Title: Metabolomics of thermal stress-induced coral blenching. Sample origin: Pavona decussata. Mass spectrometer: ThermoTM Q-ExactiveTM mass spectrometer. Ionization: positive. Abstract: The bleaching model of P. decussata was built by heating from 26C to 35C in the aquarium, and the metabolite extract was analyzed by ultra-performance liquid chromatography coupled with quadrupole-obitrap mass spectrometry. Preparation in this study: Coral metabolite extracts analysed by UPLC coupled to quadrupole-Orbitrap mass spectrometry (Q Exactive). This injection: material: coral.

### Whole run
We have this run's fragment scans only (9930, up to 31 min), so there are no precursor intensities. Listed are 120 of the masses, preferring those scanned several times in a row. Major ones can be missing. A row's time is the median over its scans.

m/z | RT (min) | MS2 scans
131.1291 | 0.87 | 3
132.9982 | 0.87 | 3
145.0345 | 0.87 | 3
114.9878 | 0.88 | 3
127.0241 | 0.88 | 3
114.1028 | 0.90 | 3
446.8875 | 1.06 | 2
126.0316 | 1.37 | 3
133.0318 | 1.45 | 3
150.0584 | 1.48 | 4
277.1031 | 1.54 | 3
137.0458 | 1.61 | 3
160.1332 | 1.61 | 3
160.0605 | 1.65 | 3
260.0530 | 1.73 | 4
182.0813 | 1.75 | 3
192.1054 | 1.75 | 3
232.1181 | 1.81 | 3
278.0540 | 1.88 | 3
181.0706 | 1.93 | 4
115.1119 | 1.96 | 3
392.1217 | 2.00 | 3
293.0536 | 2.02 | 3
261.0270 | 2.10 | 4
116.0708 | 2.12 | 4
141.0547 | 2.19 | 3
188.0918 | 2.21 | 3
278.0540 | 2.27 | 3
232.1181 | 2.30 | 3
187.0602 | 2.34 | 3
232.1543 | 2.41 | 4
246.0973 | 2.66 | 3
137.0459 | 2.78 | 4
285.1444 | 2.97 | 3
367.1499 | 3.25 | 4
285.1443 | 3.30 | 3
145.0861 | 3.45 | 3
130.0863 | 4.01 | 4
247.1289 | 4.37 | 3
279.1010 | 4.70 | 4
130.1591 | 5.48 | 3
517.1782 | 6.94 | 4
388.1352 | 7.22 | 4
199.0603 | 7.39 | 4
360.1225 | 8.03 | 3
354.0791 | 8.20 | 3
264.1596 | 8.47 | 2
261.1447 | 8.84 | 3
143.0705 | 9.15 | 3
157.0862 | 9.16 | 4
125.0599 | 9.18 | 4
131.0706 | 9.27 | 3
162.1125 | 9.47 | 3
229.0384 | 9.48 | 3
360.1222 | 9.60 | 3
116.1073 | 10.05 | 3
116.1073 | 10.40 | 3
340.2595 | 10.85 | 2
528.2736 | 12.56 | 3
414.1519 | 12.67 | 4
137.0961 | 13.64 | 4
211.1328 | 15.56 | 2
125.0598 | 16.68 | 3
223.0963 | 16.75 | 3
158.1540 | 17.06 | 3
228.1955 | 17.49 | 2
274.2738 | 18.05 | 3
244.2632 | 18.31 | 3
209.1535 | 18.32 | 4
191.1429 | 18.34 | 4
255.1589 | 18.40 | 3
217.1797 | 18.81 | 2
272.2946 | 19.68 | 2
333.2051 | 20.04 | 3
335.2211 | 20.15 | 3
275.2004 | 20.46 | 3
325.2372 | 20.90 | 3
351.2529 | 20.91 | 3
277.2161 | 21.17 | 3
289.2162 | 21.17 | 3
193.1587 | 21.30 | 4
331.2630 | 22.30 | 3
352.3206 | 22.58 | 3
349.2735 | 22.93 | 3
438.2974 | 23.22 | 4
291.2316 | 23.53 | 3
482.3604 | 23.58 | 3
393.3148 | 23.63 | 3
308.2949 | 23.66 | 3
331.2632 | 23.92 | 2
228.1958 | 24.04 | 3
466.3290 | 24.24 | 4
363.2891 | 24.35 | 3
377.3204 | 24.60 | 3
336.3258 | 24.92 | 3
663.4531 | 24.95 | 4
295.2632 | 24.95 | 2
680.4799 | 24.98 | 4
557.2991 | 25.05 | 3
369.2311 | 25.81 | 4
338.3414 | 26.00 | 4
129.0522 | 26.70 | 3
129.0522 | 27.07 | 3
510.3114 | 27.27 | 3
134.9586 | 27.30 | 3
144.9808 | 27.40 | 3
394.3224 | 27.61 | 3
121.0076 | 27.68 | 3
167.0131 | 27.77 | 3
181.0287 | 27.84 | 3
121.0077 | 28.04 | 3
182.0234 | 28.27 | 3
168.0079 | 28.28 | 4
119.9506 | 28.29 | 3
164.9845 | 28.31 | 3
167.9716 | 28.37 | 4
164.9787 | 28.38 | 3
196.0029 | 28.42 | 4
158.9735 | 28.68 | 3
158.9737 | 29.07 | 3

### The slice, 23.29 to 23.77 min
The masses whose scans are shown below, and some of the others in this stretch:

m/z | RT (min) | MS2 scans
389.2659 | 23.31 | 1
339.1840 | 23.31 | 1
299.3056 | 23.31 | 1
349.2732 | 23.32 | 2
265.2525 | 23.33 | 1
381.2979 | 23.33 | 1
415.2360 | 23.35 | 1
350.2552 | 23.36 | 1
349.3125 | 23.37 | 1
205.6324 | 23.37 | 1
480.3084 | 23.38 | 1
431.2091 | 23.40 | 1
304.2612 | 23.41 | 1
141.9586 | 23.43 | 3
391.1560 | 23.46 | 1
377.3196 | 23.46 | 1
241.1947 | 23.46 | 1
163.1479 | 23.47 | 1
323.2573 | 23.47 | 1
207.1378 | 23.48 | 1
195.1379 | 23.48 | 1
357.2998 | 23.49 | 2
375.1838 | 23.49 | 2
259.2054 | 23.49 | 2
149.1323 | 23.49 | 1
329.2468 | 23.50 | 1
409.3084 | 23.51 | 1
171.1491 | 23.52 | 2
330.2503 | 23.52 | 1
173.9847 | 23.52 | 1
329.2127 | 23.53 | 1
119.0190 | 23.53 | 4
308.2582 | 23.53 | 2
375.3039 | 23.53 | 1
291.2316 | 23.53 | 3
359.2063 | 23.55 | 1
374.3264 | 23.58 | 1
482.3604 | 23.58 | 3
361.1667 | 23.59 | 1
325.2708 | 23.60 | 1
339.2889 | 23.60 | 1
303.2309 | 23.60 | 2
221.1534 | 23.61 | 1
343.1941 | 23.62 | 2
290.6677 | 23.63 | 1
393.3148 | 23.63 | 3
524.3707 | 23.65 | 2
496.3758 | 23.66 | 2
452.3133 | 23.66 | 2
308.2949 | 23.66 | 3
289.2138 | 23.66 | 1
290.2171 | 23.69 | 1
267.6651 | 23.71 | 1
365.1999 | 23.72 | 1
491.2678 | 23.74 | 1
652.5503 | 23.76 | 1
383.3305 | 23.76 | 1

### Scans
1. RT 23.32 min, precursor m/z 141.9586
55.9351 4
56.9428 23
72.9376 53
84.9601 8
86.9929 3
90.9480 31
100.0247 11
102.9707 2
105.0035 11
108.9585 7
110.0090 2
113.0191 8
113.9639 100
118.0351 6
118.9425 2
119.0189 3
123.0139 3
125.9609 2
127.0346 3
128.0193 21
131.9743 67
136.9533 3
Reads as iron adduct ion (FeC3H4NO2+). Estimated probability 0.93.

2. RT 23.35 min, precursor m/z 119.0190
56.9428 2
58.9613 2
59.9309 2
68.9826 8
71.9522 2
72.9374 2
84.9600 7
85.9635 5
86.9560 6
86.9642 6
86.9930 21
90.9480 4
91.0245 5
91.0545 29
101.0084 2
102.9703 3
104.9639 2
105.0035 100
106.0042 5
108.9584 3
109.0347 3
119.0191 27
Reads as magnesium adduct ion (MgC2H7O4+). Estimated probability 0.97.

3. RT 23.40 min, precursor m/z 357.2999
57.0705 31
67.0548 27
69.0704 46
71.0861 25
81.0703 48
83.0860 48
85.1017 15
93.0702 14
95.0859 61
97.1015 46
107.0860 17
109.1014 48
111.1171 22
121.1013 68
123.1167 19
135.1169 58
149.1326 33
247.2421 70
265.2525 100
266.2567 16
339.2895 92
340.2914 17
C21H40O4, seen as [M+H]+: MG 18:1. Compound class: monoacylglycerol.
Fragment ions: 339.2895 = C21H39O3+ (loss of H2O); 265.2525 = C18H33O+ (loss of C3H8O3); 247.2421 = C18H31+; 149.1326 = C11H17+; 135.1169 = C10H15+; 123.1167 = C9H15+; 121.1013 = C9H13+; 111.1171 = C8H15+; 109.1014 = C8H13+; 107.0860 = C8H11+; 97.1015 = C7H13+; 95.0859 = C7H11+; 93.0702 = C7H9+; 85.1017 = C6H13+; 83.0860 = C6H11+; 81.0703 = C6H9+; 71.0861 = C5H11+; 69.0704 = C5H9+; 67.0548 = C5H7+; 57.0705 = C4H9+

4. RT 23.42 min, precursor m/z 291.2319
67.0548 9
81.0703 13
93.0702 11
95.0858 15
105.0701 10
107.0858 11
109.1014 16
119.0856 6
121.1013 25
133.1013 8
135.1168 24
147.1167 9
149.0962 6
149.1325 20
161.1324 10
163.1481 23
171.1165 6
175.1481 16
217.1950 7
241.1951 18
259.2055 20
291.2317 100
Ion formula C19H31O2+; adduct and structure open. Estimated probability 1.00.
Fragment ions: 291.2317 = C19H31O2+ precursor; 259.2055 = C18H27O+ (loss of CH4O); 241.1951 = C18H25+; 217.1950 = C16H25+ (loss of C3H6O2); 175.1481 = C13H19+; 163.1481 = C12H19+; 161.1324 = C12H17+; 149.1325 = C11H17+; 149.0962 = C10H13O+; 147.1167 = C11H15+; 135.1168 = C10H15+; 133.1013 = C10H13+; 121.1013 = C9H13+; 119.0856 = C9H11+; 109.1014 = C8H13+; 107.0858 = C8H11+; 105.0701 = C8H9+; 95.0858 = C7H11+; 93.0702 = C7H9+; 81.0703 = C6H9+; 67.0548 = C5H7+

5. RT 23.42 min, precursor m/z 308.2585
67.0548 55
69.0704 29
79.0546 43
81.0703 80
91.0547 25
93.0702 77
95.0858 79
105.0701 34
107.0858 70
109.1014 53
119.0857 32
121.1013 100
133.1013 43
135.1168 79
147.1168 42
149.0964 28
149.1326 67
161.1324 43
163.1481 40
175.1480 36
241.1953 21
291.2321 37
Ion formula C19H34NO2+; adduct and structure open. Estimated probability 1.00.
Fragment ions: 291.2321 = C19H31O2+ (loss of NH3); 241.1953 = C18H25+; 175.1480 = C13H19+; 163.1481 = C12H19+; 161.1324 = C12H17+; 149.1326 = C11H17+; 149.0964 = C10H13O+; 147.1168 = C11H15+; 135.1168 = C10H15+; 133.1013 = C10H13+; 121.1013 = C9H13+; 119.0857 = C9H11+; 109.1014 = C8H13+; 107.0858 = C8H11+; 105.0701 = C8H9+; 95.0858 = C7H11+; 93.0702 = C7H9+; 91.0547 = C7H7+; 81.0703 = C6H9+; 79.0546 = C6H7+; 69.0704 = C5H9+; 67.0548 = C5H7+

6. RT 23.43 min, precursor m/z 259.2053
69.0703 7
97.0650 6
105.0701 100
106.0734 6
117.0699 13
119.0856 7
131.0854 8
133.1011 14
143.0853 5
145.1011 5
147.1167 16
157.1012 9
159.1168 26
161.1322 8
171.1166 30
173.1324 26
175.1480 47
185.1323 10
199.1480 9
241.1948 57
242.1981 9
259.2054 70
Ion formula C18H27O+; adduct and structure open. Estimated probability 1.00. Class: Fatty Acyls.
Fragment ions: 259.2054 = C18H27O+ precursor; 241.1948 = C18H25+ (loss of H2O); 199.1480 = C15H19+ (loss of C3H8O); 185.1323 = C14H17+ (loss of C4H10O); 175.1480 = C13H19+ (loss of C5H8O); 173.1324 = C13H17+ (loss of C5H10O); 171.1166 = C13H15+ (loss of C5H12O); 161.1322 = C12H17+ (loss of C6H10O); 159.1168 = C12H15+; 157.1012 = C12H13+; 147.1167 = C11H15+; 145.1011 = C11H13+; 143.0853 = C11H11+; 133.1011 = C10H13+; 131.0854 = C10H11+; 119.0856 = C9H11+; 117.0699 = C9H9+; 105.0701 = C8H9+; 97.0650 = C6H9O+; 69.0703 = C5H9+

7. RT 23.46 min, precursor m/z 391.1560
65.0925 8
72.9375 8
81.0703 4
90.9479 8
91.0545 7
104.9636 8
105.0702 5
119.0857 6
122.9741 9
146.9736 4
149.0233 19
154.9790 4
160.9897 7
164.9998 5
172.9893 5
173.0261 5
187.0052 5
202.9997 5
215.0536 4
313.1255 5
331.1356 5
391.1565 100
Reads as iron adduct ion (FeC18H29N3O3+). Estimated probability 0.76.

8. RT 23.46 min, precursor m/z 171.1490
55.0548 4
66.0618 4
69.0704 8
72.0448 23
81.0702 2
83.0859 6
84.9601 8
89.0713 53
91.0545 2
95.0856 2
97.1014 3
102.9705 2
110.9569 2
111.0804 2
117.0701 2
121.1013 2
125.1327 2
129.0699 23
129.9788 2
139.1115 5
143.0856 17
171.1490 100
Ion C9H19N2O+, likely [M+H]+ of C9H18N2O; structure open. Estimated probability 0.92.
Fragment ions: 171.1490 = C9H19N2O+ precursor; 111.0804 = C7H11O+ (loss of C2H8N2); 97.1014 = C7H13+ (loss of C2H6N2O); 89.0713 = C3H9N2O+ (loss of C6H10); 83.0859 = C6H11+ (loss of C3H8N2O); 72.0448 = C3H6NO+ (loss of C6H13N); 69.0704 = C5H9+; 55.0548 = C4H7+
Candidates for C9H18N2O [M+H]+, with the chance of each: 0.30 3-Cyclohexyl-1,1-dimethylurea, CN(C)C(=O)NC1CCCCC1; 0.70 not listed

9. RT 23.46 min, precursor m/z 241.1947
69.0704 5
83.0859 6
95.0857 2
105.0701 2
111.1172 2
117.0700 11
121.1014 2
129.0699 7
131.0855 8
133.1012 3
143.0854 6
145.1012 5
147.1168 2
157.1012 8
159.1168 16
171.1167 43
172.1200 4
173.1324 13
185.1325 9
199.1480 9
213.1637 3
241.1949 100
Ion formula C18H25+; adduct and structure open. Estimated probability 1.00.
Fragment ions: 241.1949 = C18H25+ precursor; 213.1637 = C16H21+ (loss of C2H4); 199.1480 = C15H19+ (loss of C3H6); 185.1325 = C14H17+ (loss of C4H8); 173.1324 = C13H17+ (loss of C5H8); 171.1167 = C13H15+ (loss of C5H10); 159.1168 = C12H15+ (loss of C6H10); 157.1012 = C12H13+ (loss of C6H12); 147.1168 = C11H15+ (loss of C7H10); 145.1012 = C11H13+ (loss of C7H12); 143.0854 = C11H11+ (loss of C7H14); 133.1012 = C10H13+; 131.0855 = C10H11+; 129.0699 = C10H9+; 117.0700 = C9H9+; 105.0701 = C8H9+; 83.0859 = C6H11+; 69.0704 = C5H9+

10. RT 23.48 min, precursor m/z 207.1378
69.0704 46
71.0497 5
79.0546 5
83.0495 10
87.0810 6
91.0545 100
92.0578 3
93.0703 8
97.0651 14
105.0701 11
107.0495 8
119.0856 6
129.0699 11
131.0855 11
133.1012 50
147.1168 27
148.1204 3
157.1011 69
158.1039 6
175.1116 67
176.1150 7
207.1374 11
Ion formula C13H19O2+; adduct and structure open. Estimated probability 1.00.
Fragment ions: 207.1374 = C13H19O2+ precursor; 175.1116 = C12H15O+ (loss of CH4O); 157.1011 = C12H13+; 147.1168 = C11H15+ (loss of C2H4O2); 133.1012 = C10H13+ (loss of C3H6O2); 131.0855 = C10H11+ (loss of C3H8O2); 129.0699 = C10H9+; 119.0856 = C9H11+ (loss of C4H8O2); 107.0495 = C7H7O+; 105.0701 = C8H9+; 97.0651 = C6H9O+; 93.0703 = C7H9+; 91.0545 = C7H7+; 87.0810 = C5H11O+; 83.0495 = C5H7O+; 79.0546 = C6H7+; 71.0497 = C4H7O+; 69.0704 = C5H9+

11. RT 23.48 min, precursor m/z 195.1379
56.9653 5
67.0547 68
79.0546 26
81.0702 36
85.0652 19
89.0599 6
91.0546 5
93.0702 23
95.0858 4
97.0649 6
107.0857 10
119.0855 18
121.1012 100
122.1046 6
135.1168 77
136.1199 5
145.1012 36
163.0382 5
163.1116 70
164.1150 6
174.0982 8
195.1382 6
Ion formula C12H19O2+; adduct and structure open. Estimated probability 1.00.
Fragment ions: 195.1382 = C12H19O2+ precursor; 163.1116 = C11H15O+ (loss of CH4O); 145.1012 = C11H13+; 135.1168 = C10H15+ (loss of C2H4O2); 121.1012 = C9H13+ (loss of C3H6O2); 119.0855 = C9H11+ (loss of C3H8O2); 107.0857 = C8H11+ (loss of C4H8O2); 97.0649 = C6H9O+ (loss of C6H10O); 95.0858 = C7H11+; 93.0702 = C7H9+; 91.0546 = C7H7+; 85.0652 = C5H9O+; 81.0702 = C6H9+; 79.0546 = C6H7+; 67.0547 = C5H7+

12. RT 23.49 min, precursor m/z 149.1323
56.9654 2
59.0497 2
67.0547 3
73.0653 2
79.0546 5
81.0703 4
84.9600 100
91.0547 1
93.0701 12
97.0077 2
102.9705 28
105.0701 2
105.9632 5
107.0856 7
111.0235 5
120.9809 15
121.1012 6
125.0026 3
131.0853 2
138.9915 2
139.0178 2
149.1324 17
Best ion formula, uncertain: C11H17+. May be an in-source fragment. Some main peaks are unassigned, so the spectrum may be mixed.

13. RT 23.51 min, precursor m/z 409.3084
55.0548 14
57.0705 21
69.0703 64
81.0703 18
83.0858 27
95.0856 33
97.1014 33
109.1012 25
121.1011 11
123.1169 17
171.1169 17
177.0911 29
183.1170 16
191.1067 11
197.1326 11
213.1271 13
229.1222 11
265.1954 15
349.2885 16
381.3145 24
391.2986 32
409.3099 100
Best ion formula, uncertain: C28H41O2+. Another ion of the same compound would help confirm this. Estimated probability 0.88.
Fragment ions: 409.3099 = C28H41O2+ precursor; 381.3145 = C27H41O+ (loss of CO); 349.2885 = C26H37+ (loss of C2H4O2); 265.1954 = C20H25+; 229.1222 = C15H17O2+; 213.1271 = C15H17O+; 197.1326 = C15H17+; 191.1067 = C12H15O2+; 183.1170 = C14H15+; 177.0911 = C11H13O2+; 171.1169 = C13H15+; 123.1169 = C9H15+; 121.1011 = C9H13+; 109.1012 = C8H13+; 97.1014 = C7H13+; 95.0856 = C7H11+; 83.0858 = C6H11+; 81.0703 = C6H9+; 69.0703 = C5H9+; 57.0705 = C4H9+; 55.0548 = C4H7+

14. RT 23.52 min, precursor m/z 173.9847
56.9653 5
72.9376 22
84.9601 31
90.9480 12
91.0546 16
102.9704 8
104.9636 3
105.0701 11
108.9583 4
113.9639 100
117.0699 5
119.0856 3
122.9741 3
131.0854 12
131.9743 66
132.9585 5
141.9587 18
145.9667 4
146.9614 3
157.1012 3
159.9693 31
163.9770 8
Reads as inorganic or metal-containing ion. Estimated probability 0.80.

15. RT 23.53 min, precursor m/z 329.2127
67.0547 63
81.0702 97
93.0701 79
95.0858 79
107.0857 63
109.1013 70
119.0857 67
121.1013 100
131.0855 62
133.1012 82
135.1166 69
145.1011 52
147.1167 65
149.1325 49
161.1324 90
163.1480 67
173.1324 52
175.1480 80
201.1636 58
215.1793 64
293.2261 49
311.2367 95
By mass alone: 173.1324 C13H17+, 163.1480 C12H19+, 161.1324 C12H17+, 149.1325 C11H17+, 147.1167 C11H15+, 145.1011 C11H13+, 135.1166 C10H15+, 133.1012 C10H13+, 131.0855 C10H11+, 121.1013 C9H13+, 119.0857 C9H11+, 109.1013 C8H13+, 107.0857 C8H11+, 95.0858 C7H11+, 93.0701 C7H9+, 81.0702 C6H9+, 67.0547 C5H7+. Formula: undetermined. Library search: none.

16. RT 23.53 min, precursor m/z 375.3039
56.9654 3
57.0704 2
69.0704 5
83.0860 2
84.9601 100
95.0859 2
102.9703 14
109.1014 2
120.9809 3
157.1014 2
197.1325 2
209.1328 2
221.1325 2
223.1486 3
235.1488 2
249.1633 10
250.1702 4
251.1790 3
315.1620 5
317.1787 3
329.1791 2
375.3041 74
Best ion formula, uncertain: C28H39+. Another ion of the same compound would help confirm this.

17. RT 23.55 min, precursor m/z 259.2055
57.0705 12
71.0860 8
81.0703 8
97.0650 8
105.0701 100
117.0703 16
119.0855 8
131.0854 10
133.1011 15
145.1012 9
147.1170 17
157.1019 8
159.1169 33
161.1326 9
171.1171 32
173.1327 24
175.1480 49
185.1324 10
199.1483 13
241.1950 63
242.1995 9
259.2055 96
Ion formula C18H27O+; adduct and structure open. Estimated probability 1.00. Class: Fatty Acyls.
Fragment ions: 259.2055 = C18H27O+ precursor; 241.1950 = C18H25+ (loss of H2O); 199.1483 = C15H19+ (loss of C3H8O); 185.1324 = C14H17+ (loss of C4H10O); 175.1480 = C13H19+ (loss of C5H8O); 173.1327 = C13H17+ (loss of C5H10O); 171.1171 = C13H15+ (loss of C5H12O); 161.1326 = C12H17+ (loss of C6H10O); 159.1169 = C12H15+; 157.1019 = C12H13+; 147.1170 = C11H15+; 145.1012 = C11H13+; 133.1011 = C10H13+; 131.0854 = C10H11+; 119.0855 = C9H11+; 117.0703 = C9H9+; 105.0701 = C8H9+; 97.0650 = C6H9O+; 81.0703 = C6H9+; 71.0860 = C5H11+; 57.0705 = C4H9+

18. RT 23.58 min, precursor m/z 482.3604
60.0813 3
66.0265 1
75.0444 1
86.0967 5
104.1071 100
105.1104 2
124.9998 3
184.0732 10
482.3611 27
[M+H]+ of LPC O-16:0, C24H52NO6P; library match, given at the level the spectrum supports. Belongs to ether lysophosphatidylcholine.
Fragment ions: 482.3611 = C24H53NO6P+ precursor; 184.0732 = C5H15NO4P+; 124.9998 = C2H6O4P+; 104.1071 = C5H14NO+; 86.0967 = C5H12N+; 75.0444 = C3H7O2+; 60.0813 = C3H10N+

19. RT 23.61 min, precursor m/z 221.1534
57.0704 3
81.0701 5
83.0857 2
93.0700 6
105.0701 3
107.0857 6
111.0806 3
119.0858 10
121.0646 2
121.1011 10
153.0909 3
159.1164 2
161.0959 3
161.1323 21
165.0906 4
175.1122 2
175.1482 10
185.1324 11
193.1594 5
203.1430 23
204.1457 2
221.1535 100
Ion formula C14H21O2+; adduct and structure open. Estimated probability 1.00.
Fragment ions: 221.1535 = C14H21O2+ precursor; 203.1430 = C14H19O+ (loss of H2O); 193.1594 = C13H21O+ (loss of CO); 185.1324 = C14H17+ (loss of 2 H2O); 175.1482 = C13H19+ (loss of CH2O2); 175.1122 = C12H15O+ (loss of C2H6O); 165.0906 = C10H13O2+ (loss of C4H8); 161.1323 = C12H17+ (loss of C2H4O2); 161.0959 = C11H13O+ (loss of C3H8O); 159.1164 = C12H15+ (loss of C2H6O2); 153.0909 = C9H13O2+ (loss of C5H8); 121.1011 = C9H13+; 121.0646 = C8H9O+; 119.0858 = C9H11+; 111.0806 = C7H11O+; 107.0857 = C8H11+; 105.0701 = C8H9+; 93.0700 = C7H9+; 83.0857 = C6H11+; 81.0701 = C6H9+; 57.0704 = C4H9+

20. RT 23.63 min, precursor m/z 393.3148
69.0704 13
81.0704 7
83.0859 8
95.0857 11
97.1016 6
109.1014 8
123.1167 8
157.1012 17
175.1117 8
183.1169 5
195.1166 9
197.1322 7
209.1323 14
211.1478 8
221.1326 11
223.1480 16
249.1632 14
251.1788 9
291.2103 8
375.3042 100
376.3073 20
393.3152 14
Best ion formula, uncertain: C28H41O+. Estimated probability 0.78.
Fragment ions: 393.3152 = C28H41O+ precursor; 375.3042 = C28H39+ (loss of H2O); 291.2103 = C22H27+; 223.1480 = C17H19+; 221.1326 = C17H17+; 211.1478 = C16H19+; 209.1323 = C16H17+; 197.1322 = C15H17+; 195.1166 = C15H15+; 183.1169 = C14H15+; 175.1117 = C12H15O+; 157.1012 = C12H13+; 123.1167 = C9H15+; 109.1014 = C8H13+; 97.1016 = C7H13+; 95.0857 = C7H11+; 83.0859 = C6H11+; 81.0704 = C6H9+; 69.0704 = C5H9+

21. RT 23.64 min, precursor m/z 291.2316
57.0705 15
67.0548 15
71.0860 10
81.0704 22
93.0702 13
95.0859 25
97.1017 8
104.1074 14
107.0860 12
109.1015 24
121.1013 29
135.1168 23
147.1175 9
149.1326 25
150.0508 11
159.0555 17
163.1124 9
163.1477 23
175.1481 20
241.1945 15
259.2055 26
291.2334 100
Ion formula C19H31O2+; adduct and structure open. Estimated probability 1.00.
Fragment ions: 291.2334 = C19H31O2+ precursor; 259.2055 = C18H27O+ (loss of CH4O); 241.1945 = C18H25+; 175.1481 = C13H19+; 163.1477 = C12H19+; 163.1124 = C11H15O+; 149.1326 = C11H17+; 147.1175 = C11H15+; 135.1168 = C10H15+; 121.1013 = C9H13+; 109.1015 = C8H13+; 107.0860 = C8H11+; 97.1017 = C7H13+; 95.0859 = C7H11+; 93.0702 = C7H9+; 81.0704 = C6H9+; 71.0860 = C5H11+; 67.0548 = C5H7+; 57.0705 = C4H9+

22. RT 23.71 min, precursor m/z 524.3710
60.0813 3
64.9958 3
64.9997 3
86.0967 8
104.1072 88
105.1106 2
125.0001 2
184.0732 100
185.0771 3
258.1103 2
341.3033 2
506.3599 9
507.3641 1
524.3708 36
[M+H]+ of LPC 18:0, C26H54NO7P (rule-based lipid annotation). The spectrum gives chain length, not branching or attachment site.
Fragment ions: 524.3708 = C26H55NO7P+ precursor; 506.3599 = C26H53NO6P+ (loss of H2O); 184.0732 = C5H15NO4P+; 104.1072 = C5H14NO+; 86.0967 = C5H12N+

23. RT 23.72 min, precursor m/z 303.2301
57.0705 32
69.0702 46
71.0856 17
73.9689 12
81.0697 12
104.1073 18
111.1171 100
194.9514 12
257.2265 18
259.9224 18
Ion formula C18H32NaO2+; adduct and structure open. Another ion of the same compound would help confirm this. Estimated probability 0.93.
Fragment ions: 111.1171 = C8H15+; 81.0697 = C6H9+; 71.0856 = C5H11+; 69.0702 = C5H9+; 57.0705 = C4H9+

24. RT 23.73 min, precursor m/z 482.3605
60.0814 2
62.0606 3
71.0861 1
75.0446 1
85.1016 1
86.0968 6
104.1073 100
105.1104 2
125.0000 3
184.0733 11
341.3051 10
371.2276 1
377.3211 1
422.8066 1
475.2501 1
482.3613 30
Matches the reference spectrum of LPC O-16:0: C24H52NO6P, ion [M+H]+. Branching and the place of the chain on the backbone are not determined. Class: ether lysophosphatidylcholine.
Fragment ions: 482.3613 = C24H53NO6P+ precursor; 184.0733 = C5H15NO4P+; 125.0000 = C2H6O4P+; 104.1073 = C5H14NO+; 86.0968 = C5H12N+; 75.0446 = C3H7O2+; 60.0814 = C3H10N+

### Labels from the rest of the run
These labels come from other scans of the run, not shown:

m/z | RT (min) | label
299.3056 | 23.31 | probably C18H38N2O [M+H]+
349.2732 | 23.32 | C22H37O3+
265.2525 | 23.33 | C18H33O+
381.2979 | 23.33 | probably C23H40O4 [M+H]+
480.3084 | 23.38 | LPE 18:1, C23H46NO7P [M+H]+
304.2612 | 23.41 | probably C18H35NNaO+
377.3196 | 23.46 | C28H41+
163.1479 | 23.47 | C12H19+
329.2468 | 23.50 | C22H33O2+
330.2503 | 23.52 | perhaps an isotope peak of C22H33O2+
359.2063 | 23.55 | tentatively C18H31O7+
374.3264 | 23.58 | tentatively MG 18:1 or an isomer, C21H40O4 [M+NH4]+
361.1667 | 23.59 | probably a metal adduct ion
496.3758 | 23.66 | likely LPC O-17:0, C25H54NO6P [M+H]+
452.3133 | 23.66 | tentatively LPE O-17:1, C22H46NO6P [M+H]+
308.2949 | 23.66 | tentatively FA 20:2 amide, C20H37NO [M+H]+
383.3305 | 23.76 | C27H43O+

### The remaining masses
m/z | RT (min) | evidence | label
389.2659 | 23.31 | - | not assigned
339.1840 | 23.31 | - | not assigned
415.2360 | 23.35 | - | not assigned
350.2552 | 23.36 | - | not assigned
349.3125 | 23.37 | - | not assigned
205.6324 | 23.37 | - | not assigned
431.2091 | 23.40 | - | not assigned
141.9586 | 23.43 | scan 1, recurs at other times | probably an iron adduct ion (perhaps background, or a peak's tail)
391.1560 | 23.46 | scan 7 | probably an iron adduct ion
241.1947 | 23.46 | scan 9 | C18H25+
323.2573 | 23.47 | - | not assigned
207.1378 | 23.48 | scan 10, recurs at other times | C13H19O2+ (perhaps background, or a peak's tail)
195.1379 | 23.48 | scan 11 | C12H19O2+
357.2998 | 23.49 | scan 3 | putatively MG 18:1, C21H40O4 [M+H]+
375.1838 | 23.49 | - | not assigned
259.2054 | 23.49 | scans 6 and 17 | C18H27O+
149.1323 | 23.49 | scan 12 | tentatively C11H17+ (the spectrum may be mixed)
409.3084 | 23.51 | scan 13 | tentatively C28H41O2+
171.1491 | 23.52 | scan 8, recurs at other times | probably C9H18N2O [M+H]+ (perhaps background, or a peak's tail)
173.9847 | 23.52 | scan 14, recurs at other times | probably an inorganic or metal-containing ion (perhaps background, or a peak's tail)
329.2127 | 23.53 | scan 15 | not assigned
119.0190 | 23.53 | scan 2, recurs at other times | probably a magnesium adduct ion (perhaps background, or a peak's tail)
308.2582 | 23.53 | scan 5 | C19H34NO2+
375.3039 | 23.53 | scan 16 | tentatively C28H39+
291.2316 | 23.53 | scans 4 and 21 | C19H31O2+
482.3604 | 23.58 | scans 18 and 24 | putatively LPC O-16:0, C24H52NO6P [M+H]+
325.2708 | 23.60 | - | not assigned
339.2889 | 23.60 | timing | probably [M+H-H2O]+ of the molecule that gives 374.3264 (tentatively MG 18:1 or an isomer)
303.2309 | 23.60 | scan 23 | probably C18H32NaO2+
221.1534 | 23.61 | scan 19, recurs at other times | C14H21O2+ (perhaps background, or a peak's tail)
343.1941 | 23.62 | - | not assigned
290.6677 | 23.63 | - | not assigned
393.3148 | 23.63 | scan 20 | tentatively C28H41O+
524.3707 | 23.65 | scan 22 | LPC 18:0, C26H54NO7P [M+H]+
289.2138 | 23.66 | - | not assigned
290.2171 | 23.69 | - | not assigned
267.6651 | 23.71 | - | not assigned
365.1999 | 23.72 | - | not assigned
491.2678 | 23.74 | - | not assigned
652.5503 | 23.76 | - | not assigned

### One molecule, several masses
- At 23.58 min, 2 masses probably come from one molecule, tentatively MG 18:1 or an isomer (C21H40O4): 374.3264 [M+NH4]+ and 339.2889 [M+H-H2O]+.